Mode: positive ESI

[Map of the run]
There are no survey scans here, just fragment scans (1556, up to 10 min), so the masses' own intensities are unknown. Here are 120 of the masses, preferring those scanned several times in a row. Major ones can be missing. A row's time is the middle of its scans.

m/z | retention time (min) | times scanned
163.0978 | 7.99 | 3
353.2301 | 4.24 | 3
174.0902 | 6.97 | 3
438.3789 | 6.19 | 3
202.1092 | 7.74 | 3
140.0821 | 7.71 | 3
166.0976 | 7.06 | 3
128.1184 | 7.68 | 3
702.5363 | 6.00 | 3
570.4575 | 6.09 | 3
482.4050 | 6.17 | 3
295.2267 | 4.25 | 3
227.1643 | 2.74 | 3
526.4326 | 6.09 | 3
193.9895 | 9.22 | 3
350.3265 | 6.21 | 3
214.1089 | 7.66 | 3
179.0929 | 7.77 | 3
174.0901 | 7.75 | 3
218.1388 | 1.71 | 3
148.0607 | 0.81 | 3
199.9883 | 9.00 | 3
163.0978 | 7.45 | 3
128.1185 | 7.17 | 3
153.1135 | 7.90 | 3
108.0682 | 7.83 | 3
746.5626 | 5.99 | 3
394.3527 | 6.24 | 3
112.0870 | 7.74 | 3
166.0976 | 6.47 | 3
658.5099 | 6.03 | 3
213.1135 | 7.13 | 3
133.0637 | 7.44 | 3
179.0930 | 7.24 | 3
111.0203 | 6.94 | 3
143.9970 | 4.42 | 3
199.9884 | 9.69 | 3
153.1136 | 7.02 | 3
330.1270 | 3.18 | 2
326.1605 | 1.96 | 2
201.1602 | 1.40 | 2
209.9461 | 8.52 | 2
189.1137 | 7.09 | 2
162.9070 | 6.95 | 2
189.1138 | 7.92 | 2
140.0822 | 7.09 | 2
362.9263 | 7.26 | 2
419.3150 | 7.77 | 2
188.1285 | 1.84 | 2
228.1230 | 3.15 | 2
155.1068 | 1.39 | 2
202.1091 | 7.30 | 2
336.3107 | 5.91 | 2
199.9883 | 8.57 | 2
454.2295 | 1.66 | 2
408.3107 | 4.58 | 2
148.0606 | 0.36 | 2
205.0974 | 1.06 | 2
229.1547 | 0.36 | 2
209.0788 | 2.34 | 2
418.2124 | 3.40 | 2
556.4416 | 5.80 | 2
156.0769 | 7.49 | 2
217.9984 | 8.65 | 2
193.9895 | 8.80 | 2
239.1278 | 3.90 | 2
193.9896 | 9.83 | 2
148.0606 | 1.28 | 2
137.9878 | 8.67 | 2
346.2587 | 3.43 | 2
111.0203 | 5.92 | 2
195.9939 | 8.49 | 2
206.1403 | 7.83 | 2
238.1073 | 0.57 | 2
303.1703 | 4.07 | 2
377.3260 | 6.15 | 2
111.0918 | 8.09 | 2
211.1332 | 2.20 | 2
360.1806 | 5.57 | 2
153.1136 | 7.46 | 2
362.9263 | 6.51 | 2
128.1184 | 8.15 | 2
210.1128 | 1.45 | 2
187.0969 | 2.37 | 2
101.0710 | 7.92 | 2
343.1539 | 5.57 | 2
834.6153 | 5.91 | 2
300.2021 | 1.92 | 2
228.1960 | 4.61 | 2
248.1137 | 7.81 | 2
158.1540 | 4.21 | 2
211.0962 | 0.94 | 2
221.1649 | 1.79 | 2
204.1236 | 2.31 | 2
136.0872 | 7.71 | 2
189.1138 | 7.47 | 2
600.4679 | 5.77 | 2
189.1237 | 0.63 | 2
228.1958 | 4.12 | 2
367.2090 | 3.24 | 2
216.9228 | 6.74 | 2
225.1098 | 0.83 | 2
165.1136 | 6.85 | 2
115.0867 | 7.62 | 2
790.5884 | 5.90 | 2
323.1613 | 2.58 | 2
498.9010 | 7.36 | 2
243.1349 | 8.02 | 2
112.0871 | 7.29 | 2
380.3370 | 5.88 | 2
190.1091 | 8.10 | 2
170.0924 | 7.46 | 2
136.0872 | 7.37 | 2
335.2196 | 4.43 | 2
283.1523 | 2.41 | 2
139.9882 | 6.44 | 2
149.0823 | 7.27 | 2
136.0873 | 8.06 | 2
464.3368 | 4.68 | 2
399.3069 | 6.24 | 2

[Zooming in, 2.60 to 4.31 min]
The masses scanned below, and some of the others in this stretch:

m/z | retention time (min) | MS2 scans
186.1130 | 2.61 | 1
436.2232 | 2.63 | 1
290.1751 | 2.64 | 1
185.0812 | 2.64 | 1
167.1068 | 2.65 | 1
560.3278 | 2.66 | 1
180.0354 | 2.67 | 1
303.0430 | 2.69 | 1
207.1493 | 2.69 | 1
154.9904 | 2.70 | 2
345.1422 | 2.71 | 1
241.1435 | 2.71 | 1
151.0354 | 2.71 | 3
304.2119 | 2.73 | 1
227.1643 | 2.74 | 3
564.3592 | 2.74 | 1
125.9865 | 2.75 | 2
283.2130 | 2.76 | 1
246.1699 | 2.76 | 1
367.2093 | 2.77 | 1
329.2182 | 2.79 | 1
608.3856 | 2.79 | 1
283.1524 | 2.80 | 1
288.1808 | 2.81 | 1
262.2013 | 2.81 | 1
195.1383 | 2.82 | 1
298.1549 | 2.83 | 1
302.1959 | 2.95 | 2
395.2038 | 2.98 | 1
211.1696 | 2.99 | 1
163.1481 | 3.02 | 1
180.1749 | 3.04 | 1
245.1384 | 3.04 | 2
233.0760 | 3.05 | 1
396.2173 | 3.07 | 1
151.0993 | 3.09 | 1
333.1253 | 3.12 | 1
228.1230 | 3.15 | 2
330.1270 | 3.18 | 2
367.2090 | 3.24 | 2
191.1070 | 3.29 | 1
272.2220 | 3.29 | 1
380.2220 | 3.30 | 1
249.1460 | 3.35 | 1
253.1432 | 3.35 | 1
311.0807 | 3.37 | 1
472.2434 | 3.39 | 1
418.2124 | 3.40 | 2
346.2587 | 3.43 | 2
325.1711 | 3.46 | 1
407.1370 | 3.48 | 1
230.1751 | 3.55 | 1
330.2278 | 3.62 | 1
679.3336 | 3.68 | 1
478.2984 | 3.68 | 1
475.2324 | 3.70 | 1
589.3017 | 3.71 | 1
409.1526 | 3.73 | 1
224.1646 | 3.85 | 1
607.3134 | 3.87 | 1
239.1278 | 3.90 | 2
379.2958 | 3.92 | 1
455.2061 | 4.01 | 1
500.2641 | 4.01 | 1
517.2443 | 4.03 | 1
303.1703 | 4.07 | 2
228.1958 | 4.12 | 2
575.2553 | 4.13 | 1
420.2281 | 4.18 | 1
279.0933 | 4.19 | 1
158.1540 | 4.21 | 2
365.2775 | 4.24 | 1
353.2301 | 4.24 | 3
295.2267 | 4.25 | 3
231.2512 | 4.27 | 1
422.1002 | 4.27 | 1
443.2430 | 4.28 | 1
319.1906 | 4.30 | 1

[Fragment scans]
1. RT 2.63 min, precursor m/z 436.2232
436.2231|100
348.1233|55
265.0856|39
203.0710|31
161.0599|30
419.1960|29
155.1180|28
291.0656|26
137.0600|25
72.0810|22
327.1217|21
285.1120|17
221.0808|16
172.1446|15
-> C25H30N3O4+; most likely C25H29N3O4 as [M+H]+. No structure assigned.
Peaks:
m/z 72.0810 C4H10N+
m/z 137.0600 C8H9O2+
m/z 155.1180 C8H15N2O+
m/z 161.0599 C10H9O2+
m/z 172.1446 C8H18N3O+
m/z 203.0710 C12H11O3+
m/z 221.0808 C12H13O4+
m/z 265.0856 C17H13O3+
m/z 285.1120 C17H17O4+
m/z 291.0656 C18H11O4+
m/z 327.1217 C17H17N3O4+•
m/z 348.1233 C21H18NO4+
m/z 419.1960 C25H27N2O4+
m/z 436.2231 C25H30N3O4+ (precursor)

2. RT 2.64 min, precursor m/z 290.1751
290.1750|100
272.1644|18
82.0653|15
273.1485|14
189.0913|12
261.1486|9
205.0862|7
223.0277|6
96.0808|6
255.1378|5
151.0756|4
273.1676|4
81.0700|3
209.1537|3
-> C17H23NO3, [M+H]+: COc1cc2c(cc1OC)C(=O)C(CC1CCNCC1)C2 or an isomer (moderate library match).
Peaks:
m/z 82.0653 C5H8N+
m/z 96.0808 C6H10N+
m/z 151.0756 C9H11O2+
m/z 189.0913 C12H13O2+
m/z 205.0862 C12H13O3+
m/z 255.1378 C17H19O2+
m/z 261.1486 C16H21O3+
m/z 272.1644 C17H22NO2+
m/z 273.1485 C17H21O3+
m/z 290.1750 C17H24NO3+ (precursor)

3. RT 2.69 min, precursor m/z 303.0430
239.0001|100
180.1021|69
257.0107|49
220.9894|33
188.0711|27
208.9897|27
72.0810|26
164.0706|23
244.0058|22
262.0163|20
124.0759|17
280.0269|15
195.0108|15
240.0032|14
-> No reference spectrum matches. No confident formula. By mass alone: 72.0810 C4H10N+.

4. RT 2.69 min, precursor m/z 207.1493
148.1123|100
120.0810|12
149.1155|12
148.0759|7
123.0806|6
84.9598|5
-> The ion is C12H19N2O+.
Peaks:
m/z 120.0810 C8H10N+
m/z 123.0806 C8H11O+
m/z 148.0759 C9H10NO+
m/z 148.1123 C10H14N+

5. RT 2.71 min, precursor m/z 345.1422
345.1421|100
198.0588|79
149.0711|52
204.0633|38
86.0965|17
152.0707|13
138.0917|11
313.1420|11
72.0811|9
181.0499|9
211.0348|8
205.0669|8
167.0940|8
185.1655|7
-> C16H22N2NaO5+; most likely C16H22N2O5 as [M+Na]+. No structure assigned. A better scan would help confirm this.
Peaks:
m/z 72.0811 C4H10N+
m/z 86.0965 C5H12N+
m/z 138.0917 C8H12NO+
m/z 149.0711 C8H9N2O+
m/z 152.0707 C8H10NO2+
m/z 181.0499 C9H9O4+
m/z 204.0633 C9H11NNaO3+
m/z 211.0348 C8H7N2O5+
m/z 345.1421 C16H22N2NaO5+ (precursor)

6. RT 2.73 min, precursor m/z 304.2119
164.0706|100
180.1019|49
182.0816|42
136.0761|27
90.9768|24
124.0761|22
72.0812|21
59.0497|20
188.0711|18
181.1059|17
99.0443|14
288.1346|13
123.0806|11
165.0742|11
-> Best ion formula, uncertain: C15H30NO5+. A better scan would help confirm this.
Peaks:
m/z 59.0497 C3H7O+
m/z 99.0443 C5H7O2+
m/z 123.0806 C8H11O+
m/z 164.0706 C9H10NO2+

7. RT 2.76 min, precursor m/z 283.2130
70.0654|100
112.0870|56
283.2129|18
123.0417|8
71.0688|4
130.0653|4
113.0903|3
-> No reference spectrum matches. Tentative formulas, best first: C14H27N4O2+, score 0.58. The first would be C14H26N4O2 as [M+H]+. Assuming C14H27N4O2+: assigned ions: 112.0870 C5H10N3+, 70.0654 C4H8N+.

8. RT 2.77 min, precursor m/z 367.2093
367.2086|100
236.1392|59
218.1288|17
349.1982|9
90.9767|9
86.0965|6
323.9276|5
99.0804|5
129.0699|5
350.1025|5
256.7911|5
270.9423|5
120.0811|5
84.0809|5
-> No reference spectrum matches. No confident formula. Mass differences fit H2O to 349.1982. By mass alone: 129.0699 C10H9+, 120.0811 C8H10N+, 99.0804 C6H11O+, 86.0965 C5H12N+, 84.0809 C5H10N+.

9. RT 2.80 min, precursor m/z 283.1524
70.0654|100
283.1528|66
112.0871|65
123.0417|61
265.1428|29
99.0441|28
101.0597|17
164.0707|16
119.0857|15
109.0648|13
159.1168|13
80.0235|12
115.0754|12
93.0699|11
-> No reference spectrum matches. No confident formula. Mass differences fit H2O to 265.1428. By mass alone: 159.1168 C12H15+, 119.0857 C9H11+, 115.0754 C6H11O2+, 112.0871 C5H10N3+, 109.0648 C7H9O+, 101.0597 C5H9O2+, 99.0441 C5H7O2+, 93.0699 C7H9+, 70.0654 C4H8N+.

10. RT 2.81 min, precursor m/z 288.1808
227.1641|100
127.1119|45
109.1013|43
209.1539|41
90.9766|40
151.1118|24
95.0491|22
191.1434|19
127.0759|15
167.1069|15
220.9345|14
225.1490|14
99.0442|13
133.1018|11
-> C14H26NO5+; most likely C14H22O5 as [M+NH4]+. No structure assigned.
Peaks:
m/z 95.0491 C6H7O+
m/z 99.0442 C5H7O2+
m/z 109.1013 C8H13+
m/z 127.0759 C7H11O2+
m/z 127.1119 C8H15O+
m/z 133.1018 C10H13+
m/z 151.1118 C10H15O+
m/z 167.1069 C10H15O2+
m/z 191.1434 C13H19O+
m/z 209.1539 C13H21O2+
m/z 225.1490 C13H21O3+
m/z 227.1641 C13H23O3+

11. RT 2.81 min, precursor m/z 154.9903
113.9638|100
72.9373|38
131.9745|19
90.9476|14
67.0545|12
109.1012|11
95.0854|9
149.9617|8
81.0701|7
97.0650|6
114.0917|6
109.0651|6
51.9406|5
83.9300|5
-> Likely iron adduct ion: FeC4H7N2O+.

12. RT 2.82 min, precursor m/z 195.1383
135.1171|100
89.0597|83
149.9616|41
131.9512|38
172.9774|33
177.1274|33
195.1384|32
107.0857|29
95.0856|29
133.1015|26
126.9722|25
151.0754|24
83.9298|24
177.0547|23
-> C12H19O2+; most likely C12H18O2 as [M+H]+. No structure assigned.
Structure candidates for C12H18O2 [M+H]+, most likely first:
0.16 C=C(C)C1CC=C(C)C(OC(C)=O)C1
0.84 other
Peaks:
m/z 95.0856 C7H11+
m/z 107.0857 C8H11+
m/z 133.1015 C10H13+
m/z 135.1171 C10H15+
m/z 151.0754 C9H11O2+
m/z 177.1274 C12H17O+
m/z 195.1384 C12H19O2+ (precursor)

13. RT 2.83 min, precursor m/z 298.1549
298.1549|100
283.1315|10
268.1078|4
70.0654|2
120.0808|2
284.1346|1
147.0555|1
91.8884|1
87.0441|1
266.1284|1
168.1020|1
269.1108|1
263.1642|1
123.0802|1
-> C17H20N3O2+; most likely C17H19N3O2 as [M+H]+. No structure assigned.
Structure candidates for C17H19N3O2 [M+H]+, most likely first:
0.18 COc1ccc2nc(Cc3ncc(C)c(OC)c3C)[nH]c2c1
0.03 C=C1C(C)=C(OC)C(C)=CN1c1nc2ccc(OC)cc2[nH]1
0.79 other
Peaks:
m/z 70.0654 C4H8N+
m/z 87.0441 C4H7O2+
m/z 120.0808 C8H10N+
m/z 123.0802 C8H11O+
m/z 147.0555 C8H7N2O+
m/z 168.1020 C9H14NO2+
m/z 266.1284 C16H16N3O+
m/z 268.1078 C15H14N3O2+
m/z 283.1315 C16H17N3O2+•
m/z 298.1549 C17H20N3O2+ (precursor)

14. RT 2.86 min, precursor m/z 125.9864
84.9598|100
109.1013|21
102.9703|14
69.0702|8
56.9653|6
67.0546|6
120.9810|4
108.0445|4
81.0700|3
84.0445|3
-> Likely calcium adduct ion: CaC3H4NO2+.

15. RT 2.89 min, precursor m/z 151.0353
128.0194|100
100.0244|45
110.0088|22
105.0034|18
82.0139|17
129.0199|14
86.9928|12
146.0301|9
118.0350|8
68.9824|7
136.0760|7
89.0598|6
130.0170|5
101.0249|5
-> Likely magnesium adduct ion: MgC5H7N2O2+.

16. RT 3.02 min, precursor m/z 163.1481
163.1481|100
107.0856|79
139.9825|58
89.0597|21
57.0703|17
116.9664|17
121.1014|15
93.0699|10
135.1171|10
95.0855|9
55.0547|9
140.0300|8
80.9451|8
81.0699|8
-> The ion is C12H19+.
Peaks:
m/z 55.0547 C4H7+
m/z 57.0703 C4H9+
m/z 81.0699 C6H9+
m/z 93.0699 C7H9+
m/z 95.0855 C7H11+
m/z 107.0856 C8H11+
m/z 121.1014 C9H13+
m/z 135.1171 C10H15+
m/z 163.1481 C12H19+ (precursor)

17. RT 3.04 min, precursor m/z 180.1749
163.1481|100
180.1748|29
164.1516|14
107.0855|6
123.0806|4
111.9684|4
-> The ion is C12H22N+.
Peaks:
m/z 107.0855 C8H11+
m/z 163.1481 C12H19+
m/z 180.1748 C12H22N+ (precursor)

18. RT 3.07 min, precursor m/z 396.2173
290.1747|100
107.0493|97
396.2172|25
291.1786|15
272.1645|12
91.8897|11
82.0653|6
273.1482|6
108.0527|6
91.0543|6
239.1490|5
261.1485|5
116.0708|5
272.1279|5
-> C24H30NO4+; most likely C24H29NO4 as [M+H]+. No structure assigned.
Peaks:
m/z 82.0653 C5H8N+
m/z 91.0543 C7H7+
m/z 107.0493 C7H7O+
m/z 116.0708 C5H10NO2+
m/z 261.1485 C16H21O3+
m/z 272.1279 C16H18NO3+
m/z 272.1645 C17H22NO2+
m/z 273.1482 C17H21O3+
m/z 290.1747 C17H24NO3+
m/z 396.2172 C24H30NO4+ (precursor)

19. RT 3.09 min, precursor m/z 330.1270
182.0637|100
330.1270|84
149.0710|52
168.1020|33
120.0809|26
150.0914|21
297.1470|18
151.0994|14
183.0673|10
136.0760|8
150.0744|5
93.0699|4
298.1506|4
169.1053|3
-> Ufiprazole, C17H19N3O2S, [M+H]+, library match (level 2). SMILES COc1ccc2nc(SCc3ncc(C)c(OC)c3C)[nH]c2c1.
Peaks:
m/z 120.0809 C8H10N+
m/z 136.0760 C8H10NO+ from *c1ncc(C)c(OC)c1C
m/z 149.0710 C8H9N2O+ from *c1nc2ccc(OC)cc2[nH]1
m/z 150.0914 C9H12NO+ from *Cc1ncc(C)c(OC)c1C
m/z 151.0994 C9H13NO+•
m/z 168.1020 C9H14NO2+
m/z 182.0637 C9H12NOS+ from *SCc1ncc(C)c(OC)c1C
m/z 297.1470 C17H19N3O2+•
m/z 330.1270 C17H20N3O2S+ (precursor)

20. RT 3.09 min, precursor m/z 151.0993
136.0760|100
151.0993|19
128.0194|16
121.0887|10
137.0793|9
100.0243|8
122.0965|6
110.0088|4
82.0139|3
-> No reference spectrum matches. No confident formula. By mass alone: 136.0760 C8H10NO+, 122.0965 C8H12N+.

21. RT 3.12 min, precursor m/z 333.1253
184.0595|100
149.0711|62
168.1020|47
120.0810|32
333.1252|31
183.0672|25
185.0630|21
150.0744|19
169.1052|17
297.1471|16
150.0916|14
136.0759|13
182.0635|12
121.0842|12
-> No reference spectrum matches. No confident formula. By mass alone: 150.0916 C9H12NO+, 136.0759 C8H10NO+, 120.0810 C8H10N+.

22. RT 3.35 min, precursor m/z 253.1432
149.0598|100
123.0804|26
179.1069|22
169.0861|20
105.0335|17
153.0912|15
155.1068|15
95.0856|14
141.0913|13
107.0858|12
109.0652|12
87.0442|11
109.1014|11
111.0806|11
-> C14H21O4+; most likely C14H20O4 as [M+H]+. No structure assigned.
Structure candidates for C14H20O4 [M+H]+, most likely first:
0.18 2-(2-propoxyethoxy)ethyl benzoate, CCCOCCOCCOC(=O)c1ccccc1
0.04 2-(2-propan-2-yloxyethoxy)ethyl benzoate, CC(C)OCCOCCOC(=O)c1ccccc1
0.78 other
Peaks:
m/z 87.0442 C4H7O2+
m/z 95.0856 C7H11+
m/z 105.0335 C7H5O+
m/z 107.0858 C8H11+
m/z 109.0652 C7H9O+
m/z 109.1014 C8H13+
m/z 111.0806 C7H11O+
m/z 123.0804 C8H11O+
m/z 141.0913 C8H13O2+
m/z 149.0598 C9H9O2+
m/z 153.0912 C9H13O2+
m/z 155.1068 C9H15O2+
m/z 169.0861 C9H13O3+
m/z 179.1069 C11H15O2+

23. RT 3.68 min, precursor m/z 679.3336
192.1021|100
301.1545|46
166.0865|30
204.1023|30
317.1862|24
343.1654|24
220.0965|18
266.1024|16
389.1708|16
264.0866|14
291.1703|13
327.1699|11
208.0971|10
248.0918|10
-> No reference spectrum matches. No confident formula. By mass alone: 166.0865 C9H12NO2+.

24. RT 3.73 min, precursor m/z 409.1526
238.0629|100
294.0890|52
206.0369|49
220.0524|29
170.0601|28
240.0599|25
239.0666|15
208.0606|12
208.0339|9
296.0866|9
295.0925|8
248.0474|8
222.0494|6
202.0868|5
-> Best structure, with high confidence: amlodipine, CCOC(=O)C1=C(COCCN)NC(C)=C(C(=O)OC)C1c1ccccc1Cl (C20H25ClN2O5, [M+H]+).
Structure candidates for C20H25ClN2O5 [M+H]+, most likely first:
0.99 amlodipine, CCOC(=O)C1=C(COCCN)NC(C)=C(C(=O)OC)C1c1ccccc1Cl
0.01 other
Peaks:
m/z 170.0601 C11H8NO+
m/z 202.0868 C12H12NO2+
m/z 206.0369 C11H9ClNO+
m/z 208.0606 C10H10NO4+
m/z 220.0524 C12H11ClNO+
m/z 238.0629 C12H13ClNO2+
m/z 248.0474 C13H11ClNO2+
m/z 294.0890 C15H17ClNO3+

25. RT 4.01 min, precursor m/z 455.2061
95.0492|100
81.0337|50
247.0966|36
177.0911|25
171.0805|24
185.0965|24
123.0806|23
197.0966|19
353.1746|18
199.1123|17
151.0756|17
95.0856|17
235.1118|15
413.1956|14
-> The ion is C26H31O7+.
Structure candidates, most likely first:
0.05 C=C1C(C2C=CC(=O)OC(C)(C)C2CC(=O)OC)CCC2(C)C(c3ccoc3)OC(=O)CC12O as [M+H-H2O]+
0.05 CC1(C)C(=O)C=C2OC3(C)C45CC(=O)OC(c6ccoc6)C4(C)CCC35C2(C)C1CC(=O)O as [M+H]+ (in silico)
0.03 COC(=O)C(O)C1C(C)(C)OC(=O)CC2OC34CC(=O)OC(c5ccoc5)C3(C)CCC(C4)C21C as [M+H-2H2O]+
0.87 other
Peaks:
m/z 81.0337 C5H5O+
m/z 95.0492 C6H7O+
m/z 95.0856 C7H11+
m/z 123.0806 C8H11O+
m/z 151.0756 C9H11O2+
m/z 171.0805 C12H11O+
m/z 177.0911 C11H13O2+
m/z 185.0965 C13H13O+
m/z 197.0966 C14H13O+
m/z 199.1123 C14H15O+
m/z 235.1118 C17H15O+
m/z 247.0966 C14H15O4+
m/z 353.1746 C22H25O4+
m/z 413.1956 C24H29O6+

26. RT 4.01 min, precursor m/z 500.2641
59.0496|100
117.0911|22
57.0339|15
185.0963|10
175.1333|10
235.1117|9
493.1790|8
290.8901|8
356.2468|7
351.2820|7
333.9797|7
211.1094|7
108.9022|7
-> Best ion formula, uncertain: C28H38NO7+. Another ion of the same compound would help confirm this.
Peaks:
m/z 57.0339 C3H5O+
m/z 59.0496 C3H7O+
m/z 117.0911 C6H13O2+
m/z 175.1333 C9H19O3+
m/z 185.0963 C13H13O+
m/z 235.1117 C17H15O+

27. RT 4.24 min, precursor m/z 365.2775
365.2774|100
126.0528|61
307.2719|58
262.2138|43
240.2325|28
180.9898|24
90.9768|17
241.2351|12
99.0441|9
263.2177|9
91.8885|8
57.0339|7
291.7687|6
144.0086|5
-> Lauramidopropyl betaine, CCCCCCCCCCCC(=O)NCCC[N+](C)(C)CC(=O)[O-] or a close isomer (C19H38N2O3, [M+Na]+).
Peaks:
m/z 57.0339 C3H5O+
m/z 99.0441 C5H7O2+
m/z 126.0528 C4H9NNaO2+
m/z 240.2325 C15H30NO+
m/z 262.2138 C15H29NNaO+
m/z 307.2719 C17H36N2NaO+
m/z 365.2774 C19H38N2NaO3+ (precursor)

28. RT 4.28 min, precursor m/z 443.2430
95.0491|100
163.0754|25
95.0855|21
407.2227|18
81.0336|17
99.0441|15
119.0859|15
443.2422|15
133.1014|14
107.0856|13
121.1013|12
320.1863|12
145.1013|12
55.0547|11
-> The ion is C26H35O6+.
Peaks:
m/z 55.0547 C4H7+
m/z 81.0336 C5H5O+
m/z 95.0491 C6H7O+
m/z 95.0855 C7H11+
m/z 99.0441 C5H7O2+
m/z 107.0856 C8H11+
m/z 119.0859 C9H11+
m/z 121.1013 C9H13+
m/z 133.1014 C10H13+
m/z 145.1013 C11H13+
m/z 163.0754 C10H11O2+
m/z 407.2227 C26H31O4+
m/z 443.2422 C26H35O6+ (precursor)

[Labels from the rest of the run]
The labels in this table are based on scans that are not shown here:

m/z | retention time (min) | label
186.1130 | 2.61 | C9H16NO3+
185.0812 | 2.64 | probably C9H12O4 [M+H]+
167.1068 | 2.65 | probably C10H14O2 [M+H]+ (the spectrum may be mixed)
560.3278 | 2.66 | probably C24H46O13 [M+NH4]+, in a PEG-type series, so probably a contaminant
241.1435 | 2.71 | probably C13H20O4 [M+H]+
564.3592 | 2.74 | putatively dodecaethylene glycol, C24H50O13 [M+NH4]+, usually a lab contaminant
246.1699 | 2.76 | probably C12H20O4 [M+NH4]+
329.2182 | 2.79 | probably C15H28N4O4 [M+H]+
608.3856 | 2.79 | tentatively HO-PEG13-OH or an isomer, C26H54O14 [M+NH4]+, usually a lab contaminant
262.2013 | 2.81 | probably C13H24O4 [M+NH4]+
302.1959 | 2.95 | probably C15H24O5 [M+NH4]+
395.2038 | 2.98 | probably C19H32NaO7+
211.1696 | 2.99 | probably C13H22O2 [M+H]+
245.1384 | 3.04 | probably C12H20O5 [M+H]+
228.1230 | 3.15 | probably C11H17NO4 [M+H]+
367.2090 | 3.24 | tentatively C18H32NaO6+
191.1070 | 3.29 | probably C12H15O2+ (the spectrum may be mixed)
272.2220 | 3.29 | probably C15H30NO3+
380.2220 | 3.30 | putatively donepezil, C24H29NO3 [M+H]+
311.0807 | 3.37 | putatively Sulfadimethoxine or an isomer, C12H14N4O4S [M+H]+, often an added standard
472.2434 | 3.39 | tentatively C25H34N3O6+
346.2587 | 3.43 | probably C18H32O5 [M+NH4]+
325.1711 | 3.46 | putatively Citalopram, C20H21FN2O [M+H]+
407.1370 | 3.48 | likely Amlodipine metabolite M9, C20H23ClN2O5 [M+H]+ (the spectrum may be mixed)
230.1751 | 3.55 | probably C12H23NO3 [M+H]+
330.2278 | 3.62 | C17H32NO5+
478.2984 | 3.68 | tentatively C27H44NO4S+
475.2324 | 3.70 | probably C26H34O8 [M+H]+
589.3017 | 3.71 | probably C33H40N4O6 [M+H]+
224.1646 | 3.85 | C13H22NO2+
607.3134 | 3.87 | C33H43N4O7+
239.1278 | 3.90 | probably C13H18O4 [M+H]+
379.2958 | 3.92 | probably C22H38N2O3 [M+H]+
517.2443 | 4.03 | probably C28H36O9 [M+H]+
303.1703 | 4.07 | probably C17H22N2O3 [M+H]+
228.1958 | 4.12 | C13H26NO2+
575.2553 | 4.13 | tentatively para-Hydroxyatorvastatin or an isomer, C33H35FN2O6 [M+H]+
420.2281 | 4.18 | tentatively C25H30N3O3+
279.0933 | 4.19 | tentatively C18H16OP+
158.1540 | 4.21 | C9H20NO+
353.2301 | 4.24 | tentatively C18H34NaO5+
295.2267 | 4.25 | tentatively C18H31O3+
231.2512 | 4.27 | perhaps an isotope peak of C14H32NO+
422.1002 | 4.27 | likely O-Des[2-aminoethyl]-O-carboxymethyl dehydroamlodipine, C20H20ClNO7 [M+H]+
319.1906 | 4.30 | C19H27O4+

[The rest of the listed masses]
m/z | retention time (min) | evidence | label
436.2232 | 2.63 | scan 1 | probably C25H29N3O4 [M+H]+
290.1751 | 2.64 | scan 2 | tentatively COc1cc2c(cc1OC)C(=O)C(CC1CCNCC1)C2 or an isomer, C17H23NO3 [M+H]+
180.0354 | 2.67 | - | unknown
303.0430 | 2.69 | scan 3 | unknown
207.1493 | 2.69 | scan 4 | C12H19N2O+
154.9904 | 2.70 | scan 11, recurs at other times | probably an iron adduct ion (perhaps background, or a peak's tail)
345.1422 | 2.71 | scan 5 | probably C16H22N2O5 [M+Na]+
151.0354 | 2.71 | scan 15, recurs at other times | probably a magnesium adduct ion (perhaps background, or a peak's tail)
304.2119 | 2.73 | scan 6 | tentatively C15H30NO5+
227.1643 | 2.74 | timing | probably [M+H-H2O]+ of the molecule that gives 262.2013 (C13H24O4)
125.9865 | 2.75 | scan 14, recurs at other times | probably a calcium adduct ion (perhaps background, or a peak's tail)
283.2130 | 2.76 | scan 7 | unknown
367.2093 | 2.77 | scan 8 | unknown
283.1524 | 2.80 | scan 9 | unknown
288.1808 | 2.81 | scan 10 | probably C14H22O5 [M+NH4]+
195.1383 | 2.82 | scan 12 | probably C12H18O2 [M+H]+
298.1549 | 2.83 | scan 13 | probably C17H19N3O2 [M+H]+
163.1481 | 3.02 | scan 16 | C12H19+
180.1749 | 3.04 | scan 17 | C12H22N+
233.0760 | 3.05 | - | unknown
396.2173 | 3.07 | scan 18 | probably C24H29NO4 [M+H]+
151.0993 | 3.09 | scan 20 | unknown
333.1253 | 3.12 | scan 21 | unknown
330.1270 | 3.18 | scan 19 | putatively Ufiprazole, C17H19N3O2S [M+H]+
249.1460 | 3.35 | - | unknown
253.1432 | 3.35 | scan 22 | probably C14H20O4 [M+H]+
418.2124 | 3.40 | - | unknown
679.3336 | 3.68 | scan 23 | unknown
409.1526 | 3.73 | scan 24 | amlodipine, C20H25ClN2O5 [M+H]+
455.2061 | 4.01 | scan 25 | C26H31O7+
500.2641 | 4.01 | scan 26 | tentatively C28H38NO7+
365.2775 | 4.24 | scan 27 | Lauramidopropyl betaine or an isomer, C19H38N2O3 [M+Na]+, usually a lab contaminant
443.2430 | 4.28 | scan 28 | C26H35O6+

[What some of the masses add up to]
- At 2.81 min, 2 masses probably come from one molecule, C13H24O4: 262.2013 [M+NH4]+ and 227.1643 [M+H-H2O]+.